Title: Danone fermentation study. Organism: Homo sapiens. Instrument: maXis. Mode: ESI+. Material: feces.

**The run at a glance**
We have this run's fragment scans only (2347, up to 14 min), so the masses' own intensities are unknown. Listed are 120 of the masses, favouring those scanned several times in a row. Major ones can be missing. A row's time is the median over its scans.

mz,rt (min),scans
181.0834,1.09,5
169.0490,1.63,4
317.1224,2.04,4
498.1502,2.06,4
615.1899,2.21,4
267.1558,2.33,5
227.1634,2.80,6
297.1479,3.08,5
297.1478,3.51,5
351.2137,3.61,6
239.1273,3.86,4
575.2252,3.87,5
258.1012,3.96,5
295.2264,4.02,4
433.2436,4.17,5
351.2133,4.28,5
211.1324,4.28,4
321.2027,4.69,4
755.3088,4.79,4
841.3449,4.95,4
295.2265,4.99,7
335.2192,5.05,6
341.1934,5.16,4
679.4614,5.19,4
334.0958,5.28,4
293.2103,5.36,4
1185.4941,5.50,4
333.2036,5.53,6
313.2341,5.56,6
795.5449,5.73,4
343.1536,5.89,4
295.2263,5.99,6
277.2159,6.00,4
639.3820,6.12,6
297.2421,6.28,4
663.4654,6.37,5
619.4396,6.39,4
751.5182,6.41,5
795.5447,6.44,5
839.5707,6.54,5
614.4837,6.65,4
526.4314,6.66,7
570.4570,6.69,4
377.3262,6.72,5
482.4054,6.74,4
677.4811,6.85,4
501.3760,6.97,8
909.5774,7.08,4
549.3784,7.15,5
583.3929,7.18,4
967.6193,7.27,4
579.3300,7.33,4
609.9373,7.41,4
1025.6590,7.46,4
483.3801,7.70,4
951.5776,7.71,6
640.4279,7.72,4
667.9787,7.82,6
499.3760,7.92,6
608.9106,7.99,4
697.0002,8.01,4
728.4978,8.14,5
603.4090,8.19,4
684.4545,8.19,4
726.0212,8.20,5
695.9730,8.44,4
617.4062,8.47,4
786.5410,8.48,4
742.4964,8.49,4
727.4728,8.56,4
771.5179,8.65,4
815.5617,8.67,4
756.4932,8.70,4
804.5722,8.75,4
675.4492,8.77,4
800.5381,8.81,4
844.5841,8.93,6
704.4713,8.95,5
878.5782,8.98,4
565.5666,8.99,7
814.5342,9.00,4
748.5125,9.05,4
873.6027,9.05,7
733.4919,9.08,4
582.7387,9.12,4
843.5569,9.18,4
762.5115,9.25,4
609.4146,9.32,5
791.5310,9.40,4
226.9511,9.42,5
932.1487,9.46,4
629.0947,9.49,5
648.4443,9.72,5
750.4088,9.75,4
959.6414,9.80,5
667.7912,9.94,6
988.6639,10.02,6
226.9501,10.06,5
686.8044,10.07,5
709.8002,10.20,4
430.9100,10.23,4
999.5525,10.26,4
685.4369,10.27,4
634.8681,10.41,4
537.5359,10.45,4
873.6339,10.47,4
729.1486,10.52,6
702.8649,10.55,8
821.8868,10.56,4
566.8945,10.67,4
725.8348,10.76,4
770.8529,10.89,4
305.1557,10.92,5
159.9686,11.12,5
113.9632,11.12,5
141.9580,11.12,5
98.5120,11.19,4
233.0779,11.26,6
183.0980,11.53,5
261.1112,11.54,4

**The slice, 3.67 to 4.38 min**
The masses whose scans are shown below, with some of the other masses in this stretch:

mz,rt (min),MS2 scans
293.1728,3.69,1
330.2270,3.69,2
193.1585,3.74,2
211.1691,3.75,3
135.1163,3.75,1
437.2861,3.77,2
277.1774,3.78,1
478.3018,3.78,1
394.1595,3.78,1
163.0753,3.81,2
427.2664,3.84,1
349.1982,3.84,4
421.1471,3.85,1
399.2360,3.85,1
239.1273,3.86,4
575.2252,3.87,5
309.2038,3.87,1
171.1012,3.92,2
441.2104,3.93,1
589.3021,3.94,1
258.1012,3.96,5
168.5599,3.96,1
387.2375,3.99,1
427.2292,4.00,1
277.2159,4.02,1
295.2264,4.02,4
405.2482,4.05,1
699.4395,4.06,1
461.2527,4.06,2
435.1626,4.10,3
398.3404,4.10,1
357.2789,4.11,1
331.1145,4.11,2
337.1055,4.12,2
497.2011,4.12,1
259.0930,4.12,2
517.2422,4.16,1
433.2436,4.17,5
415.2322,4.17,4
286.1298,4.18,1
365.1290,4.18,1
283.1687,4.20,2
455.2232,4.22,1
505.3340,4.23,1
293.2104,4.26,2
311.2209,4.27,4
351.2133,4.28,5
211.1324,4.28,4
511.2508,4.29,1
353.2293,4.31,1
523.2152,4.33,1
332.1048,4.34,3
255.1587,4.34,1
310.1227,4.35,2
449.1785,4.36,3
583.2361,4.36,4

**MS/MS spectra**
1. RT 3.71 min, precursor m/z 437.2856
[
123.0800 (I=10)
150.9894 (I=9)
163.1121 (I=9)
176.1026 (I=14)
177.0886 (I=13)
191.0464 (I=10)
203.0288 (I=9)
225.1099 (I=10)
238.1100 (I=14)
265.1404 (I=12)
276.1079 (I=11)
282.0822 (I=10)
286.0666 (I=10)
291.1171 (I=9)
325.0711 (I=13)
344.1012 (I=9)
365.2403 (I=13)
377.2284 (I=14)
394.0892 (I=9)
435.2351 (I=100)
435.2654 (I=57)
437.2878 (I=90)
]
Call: By mass alone: 163.1121 C11H15O+. No formula scored well. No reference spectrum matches.

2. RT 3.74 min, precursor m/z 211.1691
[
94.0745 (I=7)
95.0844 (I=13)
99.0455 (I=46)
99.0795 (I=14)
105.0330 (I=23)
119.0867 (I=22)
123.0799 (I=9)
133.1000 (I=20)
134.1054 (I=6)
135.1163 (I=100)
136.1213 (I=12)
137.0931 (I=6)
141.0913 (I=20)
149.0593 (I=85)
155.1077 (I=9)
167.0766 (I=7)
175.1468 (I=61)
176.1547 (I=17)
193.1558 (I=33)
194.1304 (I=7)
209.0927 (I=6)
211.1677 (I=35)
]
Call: Likely formula C13H22O2 ([M+H]+, ion C13H23O2+). Estimated probability 0.94.
Fragment ions: 95.0844 C7H11+ | 99.0795 C6H11O+ | 123.0799 C8H11O+ (C5H12O lost) | 133.1000 C10H13+ | 135.1163 C10H15+ (C3H8O2 lost) | 141.0913 C8H13O2+ (C5H10 lost) | 175.1468 C13H19+ (2 H2O lost) | 176.1547 C13H20+• | 211.1677 precursor

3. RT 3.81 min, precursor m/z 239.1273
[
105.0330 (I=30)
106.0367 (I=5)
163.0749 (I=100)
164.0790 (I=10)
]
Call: Likely formula C13H18O4 ([M+H]+, ion C13H19O4+). Estimated probability 1.00. Likely class: Benzene and substituted derivatives.
Fragment ions: 105.0330 C7H5O+ | 163.0749 C10H11O2+ (C3H8O2 lost)

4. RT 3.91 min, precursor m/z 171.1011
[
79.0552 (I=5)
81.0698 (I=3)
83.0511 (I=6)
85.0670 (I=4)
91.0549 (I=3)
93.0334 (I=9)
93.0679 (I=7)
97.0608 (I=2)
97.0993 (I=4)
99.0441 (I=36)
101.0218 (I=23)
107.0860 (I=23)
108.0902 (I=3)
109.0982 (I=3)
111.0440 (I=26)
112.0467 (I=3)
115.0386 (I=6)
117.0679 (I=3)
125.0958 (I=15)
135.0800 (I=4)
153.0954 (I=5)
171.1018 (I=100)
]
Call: Likely formula C9H14O3 ([M+H]+, ion C9H15O3+). Estimated probability 0.94.
Fragment ions: 81.0698 C6H9+ (C3H6O3 lost) | 91.0549 C7H7+ | 93.0334 C6H5O+ | 99.0441 C5H7O2+ (C4H8O lost) | 107.0860 C8H11+ (CH2O2 + H2O lost) | 111.0440 C6H7O2+ (C3H8O lost) | 115.0386 C5H7O3+ (C4H8 lost) | 125.0958 C8H13O+ (CH2O2 lost) | 135.0800 C9H11O+ (2 H2O lost) | 171.1018 precursor

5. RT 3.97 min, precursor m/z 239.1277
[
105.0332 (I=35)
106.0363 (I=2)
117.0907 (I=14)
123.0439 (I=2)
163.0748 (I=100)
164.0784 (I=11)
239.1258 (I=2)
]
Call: Likely formula C13H18O4 ([M+H]+, ion C13H19O4+). Estimated probability 1.00.
Fragment ions: 105.0332 C7H5O+ | 117.0907 C6H13O2+ | 163.0748 C10H11O2+ (C3H8O2 lost) | 239.1258 precursor

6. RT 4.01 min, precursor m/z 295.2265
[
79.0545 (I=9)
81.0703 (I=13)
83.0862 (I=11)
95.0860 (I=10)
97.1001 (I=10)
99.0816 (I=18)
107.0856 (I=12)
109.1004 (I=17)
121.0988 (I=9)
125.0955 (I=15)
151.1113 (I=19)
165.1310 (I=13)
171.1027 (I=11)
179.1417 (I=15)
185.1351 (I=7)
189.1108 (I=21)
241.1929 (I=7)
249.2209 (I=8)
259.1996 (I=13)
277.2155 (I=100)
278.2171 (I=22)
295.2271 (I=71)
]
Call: The ion is C18H31O3+. Estimated probability 1.00.
Fragment ions: 79.0545 C6H7+ | 81.0703 C6H9+ | 83.0862 C6H11+ | 95.0860 C7H11+ | 97.1001 C7H13+ | 107.0856 C8H11+ | 109.1004 C8H13+ | 125.0955 C8H13O+ | 151.1113 C10H15O+ | 179.1417 C12H19O+ | 249.2209 C17H29O+ (CH2O2 lost) | 277.2155 C18H29O2+ (H2O lost) | 295.2271 precursor

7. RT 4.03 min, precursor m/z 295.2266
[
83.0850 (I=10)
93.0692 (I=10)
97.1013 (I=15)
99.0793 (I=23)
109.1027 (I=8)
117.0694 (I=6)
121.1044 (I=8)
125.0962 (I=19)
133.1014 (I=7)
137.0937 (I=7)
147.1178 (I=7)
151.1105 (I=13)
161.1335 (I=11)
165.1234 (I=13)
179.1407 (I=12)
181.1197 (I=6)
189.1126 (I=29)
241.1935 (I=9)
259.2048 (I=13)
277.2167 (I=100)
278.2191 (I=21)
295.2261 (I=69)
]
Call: The ion is C18H31O3+. Estimated probability 1.00.
Fragment ions: 83.0850 C6H11+ | 93.0692 C7H9+ | 97.1013 C7H13+ | 99.0793 C6H11O+ | 117.0694 C9H9+ | 125.0962 C8H13O+ | 133.1014 C10H13+ | 151.1105 C10H15O+ | 241.1935 C18H25+ (3 H2O lost) | 259.2048 C18H27O+ (2 H2O lost) | 277.2167 C18H29O2+ (H2O lost) | 295.2261 precursor

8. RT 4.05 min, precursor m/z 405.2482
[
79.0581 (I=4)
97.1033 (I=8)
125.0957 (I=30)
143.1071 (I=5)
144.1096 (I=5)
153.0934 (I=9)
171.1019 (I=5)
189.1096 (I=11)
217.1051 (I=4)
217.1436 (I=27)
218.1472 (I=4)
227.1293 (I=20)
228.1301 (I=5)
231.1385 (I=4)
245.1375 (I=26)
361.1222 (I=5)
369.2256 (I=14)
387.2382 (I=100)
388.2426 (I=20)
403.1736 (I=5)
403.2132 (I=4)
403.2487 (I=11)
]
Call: Best ion formula, uncertain: C20H37O8+.
Fragment ions: 125.0957 C8H13O+ | 143.1071 C8H15O2+ | 171.1019 C9H15O3+ | 217.1436 C11H21O4+ | 245.1375 C12H21O5+ | 369.2256 C20H33O6+ (2 H2O lost) | 387.2382 C20H35O7+ (H2O lost)

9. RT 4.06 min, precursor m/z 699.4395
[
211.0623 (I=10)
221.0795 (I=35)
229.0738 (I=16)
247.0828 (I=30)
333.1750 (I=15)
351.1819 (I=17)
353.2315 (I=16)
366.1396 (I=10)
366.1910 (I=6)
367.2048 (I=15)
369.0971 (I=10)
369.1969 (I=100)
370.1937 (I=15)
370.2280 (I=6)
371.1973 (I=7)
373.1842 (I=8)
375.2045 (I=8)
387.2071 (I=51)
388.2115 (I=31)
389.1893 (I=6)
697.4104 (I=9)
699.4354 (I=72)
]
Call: No formula scored well. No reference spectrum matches.

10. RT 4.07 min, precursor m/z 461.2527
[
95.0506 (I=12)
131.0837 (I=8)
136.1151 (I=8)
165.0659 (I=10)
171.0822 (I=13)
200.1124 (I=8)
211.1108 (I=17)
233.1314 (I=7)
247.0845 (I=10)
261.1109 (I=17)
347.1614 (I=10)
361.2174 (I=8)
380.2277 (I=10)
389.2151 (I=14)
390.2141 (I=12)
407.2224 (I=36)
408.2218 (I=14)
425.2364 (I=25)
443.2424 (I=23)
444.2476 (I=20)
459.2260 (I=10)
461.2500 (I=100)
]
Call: The ion is C26H37O7+.

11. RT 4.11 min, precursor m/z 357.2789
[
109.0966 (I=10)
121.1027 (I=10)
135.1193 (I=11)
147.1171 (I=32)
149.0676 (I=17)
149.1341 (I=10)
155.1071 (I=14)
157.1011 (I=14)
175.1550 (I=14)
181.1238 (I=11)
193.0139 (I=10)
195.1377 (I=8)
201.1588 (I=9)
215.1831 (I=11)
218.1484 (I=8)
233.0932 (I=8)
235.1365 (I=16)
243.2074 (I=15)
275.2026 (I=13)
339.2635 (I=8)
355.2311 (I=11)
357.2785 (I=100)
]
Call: The ion is C24H37O2+.

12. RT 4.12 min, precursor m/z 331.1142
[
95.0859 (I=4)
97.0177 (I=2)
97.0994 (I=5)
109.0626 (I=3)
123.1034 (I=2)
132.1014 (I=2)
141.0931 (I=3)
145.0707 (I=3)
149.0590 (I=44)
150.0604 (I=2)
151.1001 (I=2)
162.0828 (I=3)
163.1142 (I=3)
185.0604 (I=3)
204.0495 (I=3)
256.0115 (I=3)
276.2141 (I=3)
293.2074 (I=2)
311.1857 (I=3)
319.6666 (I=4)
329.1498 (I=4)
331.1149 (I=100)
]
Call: Best ion formula, uncertain: C16H20NaO6+. This scan alone may not settle the call. Estimated probability 0.82.
Fragment ions: 95.0859 C7H11+ | 109.0626 C5H10NaO+ | 149.0590 C9H9O2+ | 331.1149 precursor

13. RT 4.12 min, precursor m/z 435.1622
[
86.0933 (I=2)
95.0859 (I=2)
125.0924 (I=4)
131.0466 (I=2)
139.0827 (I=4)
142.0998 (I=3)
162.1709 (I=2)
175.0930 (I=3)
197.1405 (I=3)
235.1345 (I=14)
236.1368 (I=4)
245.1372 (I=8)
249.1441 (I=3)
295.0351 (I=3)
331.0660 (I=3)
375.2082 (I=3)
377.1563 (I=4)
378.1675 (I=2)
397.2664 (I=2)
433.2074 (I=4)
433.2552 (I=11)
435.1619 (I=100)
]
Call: Best ion formula, uncertain: C20H28NaO9+. This scan alone may not settle the call.

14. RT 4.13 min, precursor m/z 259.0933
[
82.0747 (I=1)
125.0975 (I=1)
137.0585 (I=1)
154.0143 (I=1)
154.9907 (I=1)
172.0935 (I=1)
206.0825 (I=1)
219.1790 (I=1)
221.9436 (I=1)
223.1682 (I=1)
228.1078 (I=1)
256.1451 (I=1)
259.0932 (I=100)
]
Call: Best ion formula, uncertain: C13H16NaO4+. This scan alone may not settle the call.

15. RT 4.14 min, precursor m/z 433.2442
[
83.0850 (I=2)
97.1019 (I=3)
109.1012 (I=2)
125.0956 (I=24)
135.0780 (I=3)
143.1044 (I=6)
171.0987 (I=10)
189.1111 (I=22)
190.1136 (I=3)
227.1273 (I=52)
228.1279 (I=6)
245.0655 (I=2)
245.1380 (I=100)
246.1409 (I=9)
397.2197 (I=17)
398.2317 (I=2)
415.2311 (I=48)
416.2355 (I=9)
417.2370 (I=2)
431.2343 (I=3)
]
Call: Best ion formula, uncertain: C21H37O9+.
Fragment ions: 125.0956 C8H13O+ | 189.1111 C9H17O4+ | 227.1273 C12H19O4+ | 245.1380 C12H21O5+ | 397.2197 C21H33O7+ (2 H2O lost) | 415.2311 C21H35O8+ (H2O lost)

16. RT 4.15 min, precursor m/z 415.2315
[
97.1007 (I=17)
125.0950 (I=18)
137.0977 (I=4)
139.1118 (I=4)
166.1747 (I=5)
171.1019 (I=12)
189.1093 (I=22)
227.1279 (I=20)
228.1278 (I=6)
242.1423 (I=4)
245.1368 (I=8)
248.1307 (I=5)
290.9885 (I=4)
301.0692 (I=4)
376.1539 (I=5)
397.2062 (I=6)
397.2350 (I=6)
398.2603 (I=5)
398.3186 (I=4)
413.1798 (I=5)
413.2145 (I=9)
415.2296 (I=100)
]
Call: Best ion formula, uncertain: C21H35O8+. This scan alone may not settle the call.

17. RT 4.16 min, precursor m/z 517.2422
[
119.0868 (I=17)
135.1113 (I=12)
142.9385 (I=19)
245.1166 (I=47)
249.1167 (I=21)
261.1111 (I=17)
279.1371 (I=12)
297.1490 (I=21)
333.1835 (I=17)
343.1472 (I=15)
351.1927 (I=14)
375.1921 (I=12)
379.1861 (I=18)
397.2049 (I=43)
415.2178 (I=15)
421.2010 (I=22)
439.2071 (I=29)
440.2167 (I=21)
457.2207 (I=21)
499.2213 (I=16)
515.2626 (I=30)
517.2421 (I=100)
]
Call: The ion is C28H37O9+. This scan alone may not settle the call.

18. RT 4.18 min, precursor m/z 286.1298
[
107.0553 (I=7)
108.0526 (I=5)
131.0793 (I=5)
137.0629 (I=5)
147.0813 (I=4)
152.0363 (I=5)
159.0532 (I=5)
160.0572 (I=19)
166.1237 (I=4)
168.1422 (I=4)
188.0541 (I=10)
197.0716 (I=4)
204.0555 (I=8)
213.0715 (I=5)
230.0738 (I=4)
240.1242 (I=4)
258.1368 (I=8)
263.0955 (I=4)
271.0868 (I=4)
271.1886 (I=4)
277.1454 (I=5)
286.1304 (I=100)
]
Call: Best ion formula, uncertain: C14H16N5O2+.

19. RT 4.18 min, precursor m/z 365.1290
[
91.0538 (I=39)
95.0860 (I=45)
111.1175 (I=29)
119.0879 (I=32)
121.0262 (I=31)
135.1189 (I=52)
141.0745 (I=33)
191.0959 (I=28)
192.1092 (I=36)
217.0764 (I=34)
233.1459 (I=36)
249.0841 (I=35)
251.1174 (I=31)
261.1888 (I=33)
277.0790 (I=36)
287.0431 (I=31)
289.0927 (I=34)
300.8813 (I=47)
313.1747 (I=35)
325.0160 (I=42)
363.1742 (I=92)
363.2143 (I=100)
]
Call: By mass alone: 95.0860 C7H11+, 91.0538 C7H7+. No formula scored well. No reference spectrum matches.

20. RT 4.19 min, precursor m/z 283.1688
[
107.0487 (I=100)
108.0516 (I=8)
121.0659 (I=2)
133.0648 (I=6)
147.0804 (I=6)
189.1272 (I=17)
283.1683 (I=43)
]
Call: The ion is C19H23O2+. Estimated probability 1.00.
Structure candidates for C19H24O3 [M+H-H2O]+, most likely first: Centrolobol, Oc1ccc(CCCCC(O)CCc2ccc(O)cc2)cc1: 10% | something else: 90%
Fragment ions: 107.0487 C7H7O+ | 133.0648 C9H9O+ | 147.0804 C10H11O+ | 189.1272 C13H17O+ (C6H6O lost) | 283.1683 precursor

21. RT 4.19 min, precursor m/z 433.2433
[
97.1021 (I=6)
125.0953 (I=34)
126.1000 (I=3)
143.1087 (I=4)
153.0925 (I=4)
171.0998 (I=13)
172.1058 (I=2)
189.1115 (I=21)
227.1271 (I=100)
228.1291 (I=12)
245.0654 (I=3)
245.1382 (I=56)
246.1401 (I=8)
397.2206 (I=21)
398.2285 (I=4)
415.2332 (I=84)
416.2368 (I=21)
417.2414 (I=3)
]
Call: Best ion formula, uncertain: C21H37O9+.
Fragment ions: 125.0953 C8H13O+ | 189.1115 C9H17O4+ | 227.1271 C12H19O4+ | 245.1382 C12H21O5+ | 397.2206 C21H33O7+ (2 H2O lost) | 415.2332 C21H35O8+ (H2O lost)

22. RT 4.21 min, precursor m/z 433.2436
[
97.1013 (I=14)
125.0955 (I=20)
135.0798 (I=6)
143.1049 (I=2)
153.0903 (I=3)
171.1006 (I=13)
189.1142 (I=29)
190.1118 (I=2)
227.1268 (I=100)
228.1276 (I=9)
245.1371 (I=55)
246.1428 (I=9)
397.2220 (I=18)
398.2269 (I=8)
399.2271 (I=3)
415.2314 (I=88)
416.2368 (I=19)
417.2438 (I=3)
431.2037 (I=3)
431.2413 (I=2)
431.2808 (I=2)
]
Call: Best ion formula, uncertain: C21H37O9+.
Fragment ions: 97.1013 C7H13+ | 125.0955 C8H13O+ | 135.0798 C9H11O+ | 171.1006 C9H15O3+ | 227.1268 C12H19O4+ | 245.1371 C12H21O5+ | 397.2220 C21H33O7+ (2 H2O lost) | 415.2314 C21H35O8+ (H2O lost)

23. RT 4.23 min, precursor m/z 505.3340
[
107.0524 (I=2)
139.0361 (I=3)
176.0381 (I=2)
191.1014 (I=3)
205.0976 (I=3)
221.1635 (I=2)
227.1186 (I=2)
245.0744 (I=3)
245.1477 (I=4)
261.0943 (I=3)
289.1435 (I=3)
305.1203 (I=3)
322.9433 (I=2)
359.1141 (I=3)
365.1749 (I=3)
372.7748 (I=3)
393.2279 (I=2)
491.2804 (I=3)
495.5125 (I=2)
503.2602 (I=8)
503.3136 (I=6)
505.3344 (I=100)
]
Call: The ion is C24H50NaO9+. This ion alone may not settle the call.

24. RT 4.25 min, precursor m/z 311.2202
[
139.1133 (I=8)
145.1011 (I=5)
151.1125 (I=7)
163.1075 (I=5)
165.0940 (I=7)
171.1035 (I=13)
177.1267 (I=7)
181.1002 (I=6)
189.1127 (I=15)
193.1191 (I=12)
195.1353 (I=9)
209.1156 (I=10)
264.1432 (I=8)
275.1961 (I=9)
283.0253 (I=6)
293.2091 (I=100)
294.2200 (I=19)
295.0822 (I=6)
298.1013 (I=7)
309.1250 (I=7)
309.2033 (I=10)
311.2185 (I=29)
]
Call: Likely formula C18H30O4 ([M+H]+, ion C18H31O4+). This scan alone may not settle the call. Estimated probability 0.70.
Structure candidates for C18H30O4 [M+H]+, most likely first: Plymuthipyranone B, CCCCCCCCCC1CC(=O)C(=C(O)CCC)C(=O)O1: 7% | something else: 93%
Fragment ions: 145.1011 C11H13+ | 177.1267 C12H17O+ | 209.1156 C12H17O3+ | 293.2091 C18H29O3+ (H2O lost) | 311.2185 precursor

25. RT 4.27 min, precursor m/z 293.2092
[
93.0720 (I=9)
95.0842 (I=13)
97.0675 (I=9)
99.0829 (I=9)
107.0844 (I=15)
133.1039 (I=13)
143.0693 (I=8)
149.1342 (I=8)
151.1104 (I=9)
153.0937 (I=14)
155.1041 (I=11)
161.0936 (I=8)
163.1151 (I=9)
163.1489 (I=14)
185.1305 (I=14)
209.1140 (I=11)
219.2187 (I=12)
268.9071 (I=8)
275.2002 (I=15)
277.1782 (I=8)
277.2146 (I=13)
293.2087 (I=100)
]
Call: Best ion formula, uncertain: C18H29O3+. This scan alone may not settle the call.

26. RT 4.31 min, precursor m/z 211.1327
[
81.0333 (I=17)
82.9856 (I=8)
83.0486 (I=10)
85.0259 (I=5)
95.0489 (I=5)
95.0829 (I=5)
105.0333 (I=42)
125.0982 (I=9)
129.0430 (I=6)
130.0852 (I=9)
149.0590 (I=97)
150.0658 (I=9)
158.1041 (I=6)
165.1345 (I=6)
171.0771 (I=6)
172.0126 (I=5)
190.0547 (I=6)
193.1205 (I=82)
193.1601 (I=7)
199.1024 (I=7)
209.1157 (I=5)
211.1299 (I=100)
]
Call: Precursor loses H2O to 193.1205. By mass alone: 95.0489 C6H7O+. No formula scored well. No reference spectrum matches.

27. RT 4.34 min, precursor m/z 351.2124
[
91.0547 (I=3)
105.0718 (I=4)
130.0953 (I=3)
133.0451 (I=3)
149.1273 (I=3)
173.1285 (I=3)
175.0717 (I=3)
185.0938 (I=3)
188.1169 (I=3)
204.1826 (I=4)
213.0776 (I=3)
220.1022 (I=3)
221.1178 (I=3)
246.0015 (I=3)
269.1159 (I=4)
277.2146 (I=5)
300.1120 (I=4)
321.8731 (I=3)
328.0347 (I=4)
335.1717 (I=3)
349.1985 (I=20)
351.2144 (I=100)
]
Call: By mass alone: 149.1273 C6H17N2O2+, 91.0547 C7H7+. No formula scored well. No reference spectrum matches.

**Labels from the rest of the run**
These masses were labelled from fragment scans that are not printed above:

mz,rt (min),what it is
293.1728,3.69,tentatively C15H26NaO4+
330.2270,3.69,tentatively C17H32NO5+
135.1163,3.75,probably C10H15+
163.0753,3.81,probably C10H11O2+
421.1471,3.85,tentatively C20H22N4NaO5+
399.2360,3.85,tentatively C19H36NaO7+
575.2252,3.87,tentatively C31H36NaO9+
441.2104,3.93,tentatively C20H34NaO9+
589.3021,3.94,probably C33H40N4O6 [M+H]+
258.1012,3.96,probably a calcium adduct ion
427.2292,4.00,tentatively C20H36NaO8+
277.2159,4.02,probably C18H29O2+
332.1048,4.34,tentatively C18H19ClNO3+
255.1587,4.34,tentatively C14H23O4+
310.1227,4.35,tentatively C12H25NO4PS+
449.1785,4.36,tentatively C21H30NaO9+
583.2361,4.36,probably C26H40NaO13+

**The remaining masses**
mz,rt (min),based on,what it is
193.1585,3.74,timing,probably [M+H-H2O]+ of the molecule that gives 211.1691 (C13H22O2)
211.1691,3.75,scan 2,probably C13H22O2 [M+H]+
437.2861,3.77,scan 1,unknown
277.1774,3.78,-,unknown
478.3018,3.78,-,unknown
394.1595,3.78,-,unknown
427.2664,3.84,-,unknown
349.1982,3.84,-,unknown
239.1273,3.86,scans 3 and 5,probably C13H18O4 [M+H]+
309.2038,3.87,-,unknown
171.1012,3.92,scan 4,probably C9H14O3 [M+H]+
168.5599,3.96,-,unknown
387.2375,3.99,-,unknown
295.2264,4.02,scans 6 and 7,C18H31O3+
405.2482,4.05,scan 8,tentatively C20H37O8+
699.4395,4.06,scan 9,unknown
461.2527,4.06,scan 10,probably C26H37O7+
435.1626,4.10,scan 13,tentatively C20H28NaO9+
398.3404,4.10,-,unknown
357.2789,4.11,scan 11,probably C24H37O2+
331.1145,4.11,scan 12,tentatively C16H20NaO6+
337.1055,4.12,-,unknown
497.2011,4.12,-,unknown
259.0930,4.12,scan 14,tentatively C13H16NaO4+
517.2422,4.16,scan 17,probably C28H37O9+
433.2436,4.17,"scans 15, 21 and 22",tentatively C21H37O9+
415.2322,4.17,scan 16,tentatively C21H35O8+
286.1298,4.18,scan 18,tentatively C14H16N5O2+
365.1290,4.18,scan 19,unknown
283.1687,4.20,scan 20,C19H23O2+
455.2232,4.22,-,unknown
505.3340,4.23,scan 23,probably C24H50NaO9+
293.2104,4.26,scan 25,tentatively C18H29O3+
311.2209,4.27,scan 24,probably C18H30O4 [M+H]+
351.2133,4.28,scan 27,unknown
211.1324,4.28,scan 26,unknown
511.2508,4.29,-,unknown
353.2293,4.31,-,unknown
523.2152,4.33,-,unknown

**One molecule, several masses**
- At 3.75 min, 2 masses probably come from one molecule, C13H22O2: 211.1691 [M+H]+ and 193.1585 [M+H-H2O]+.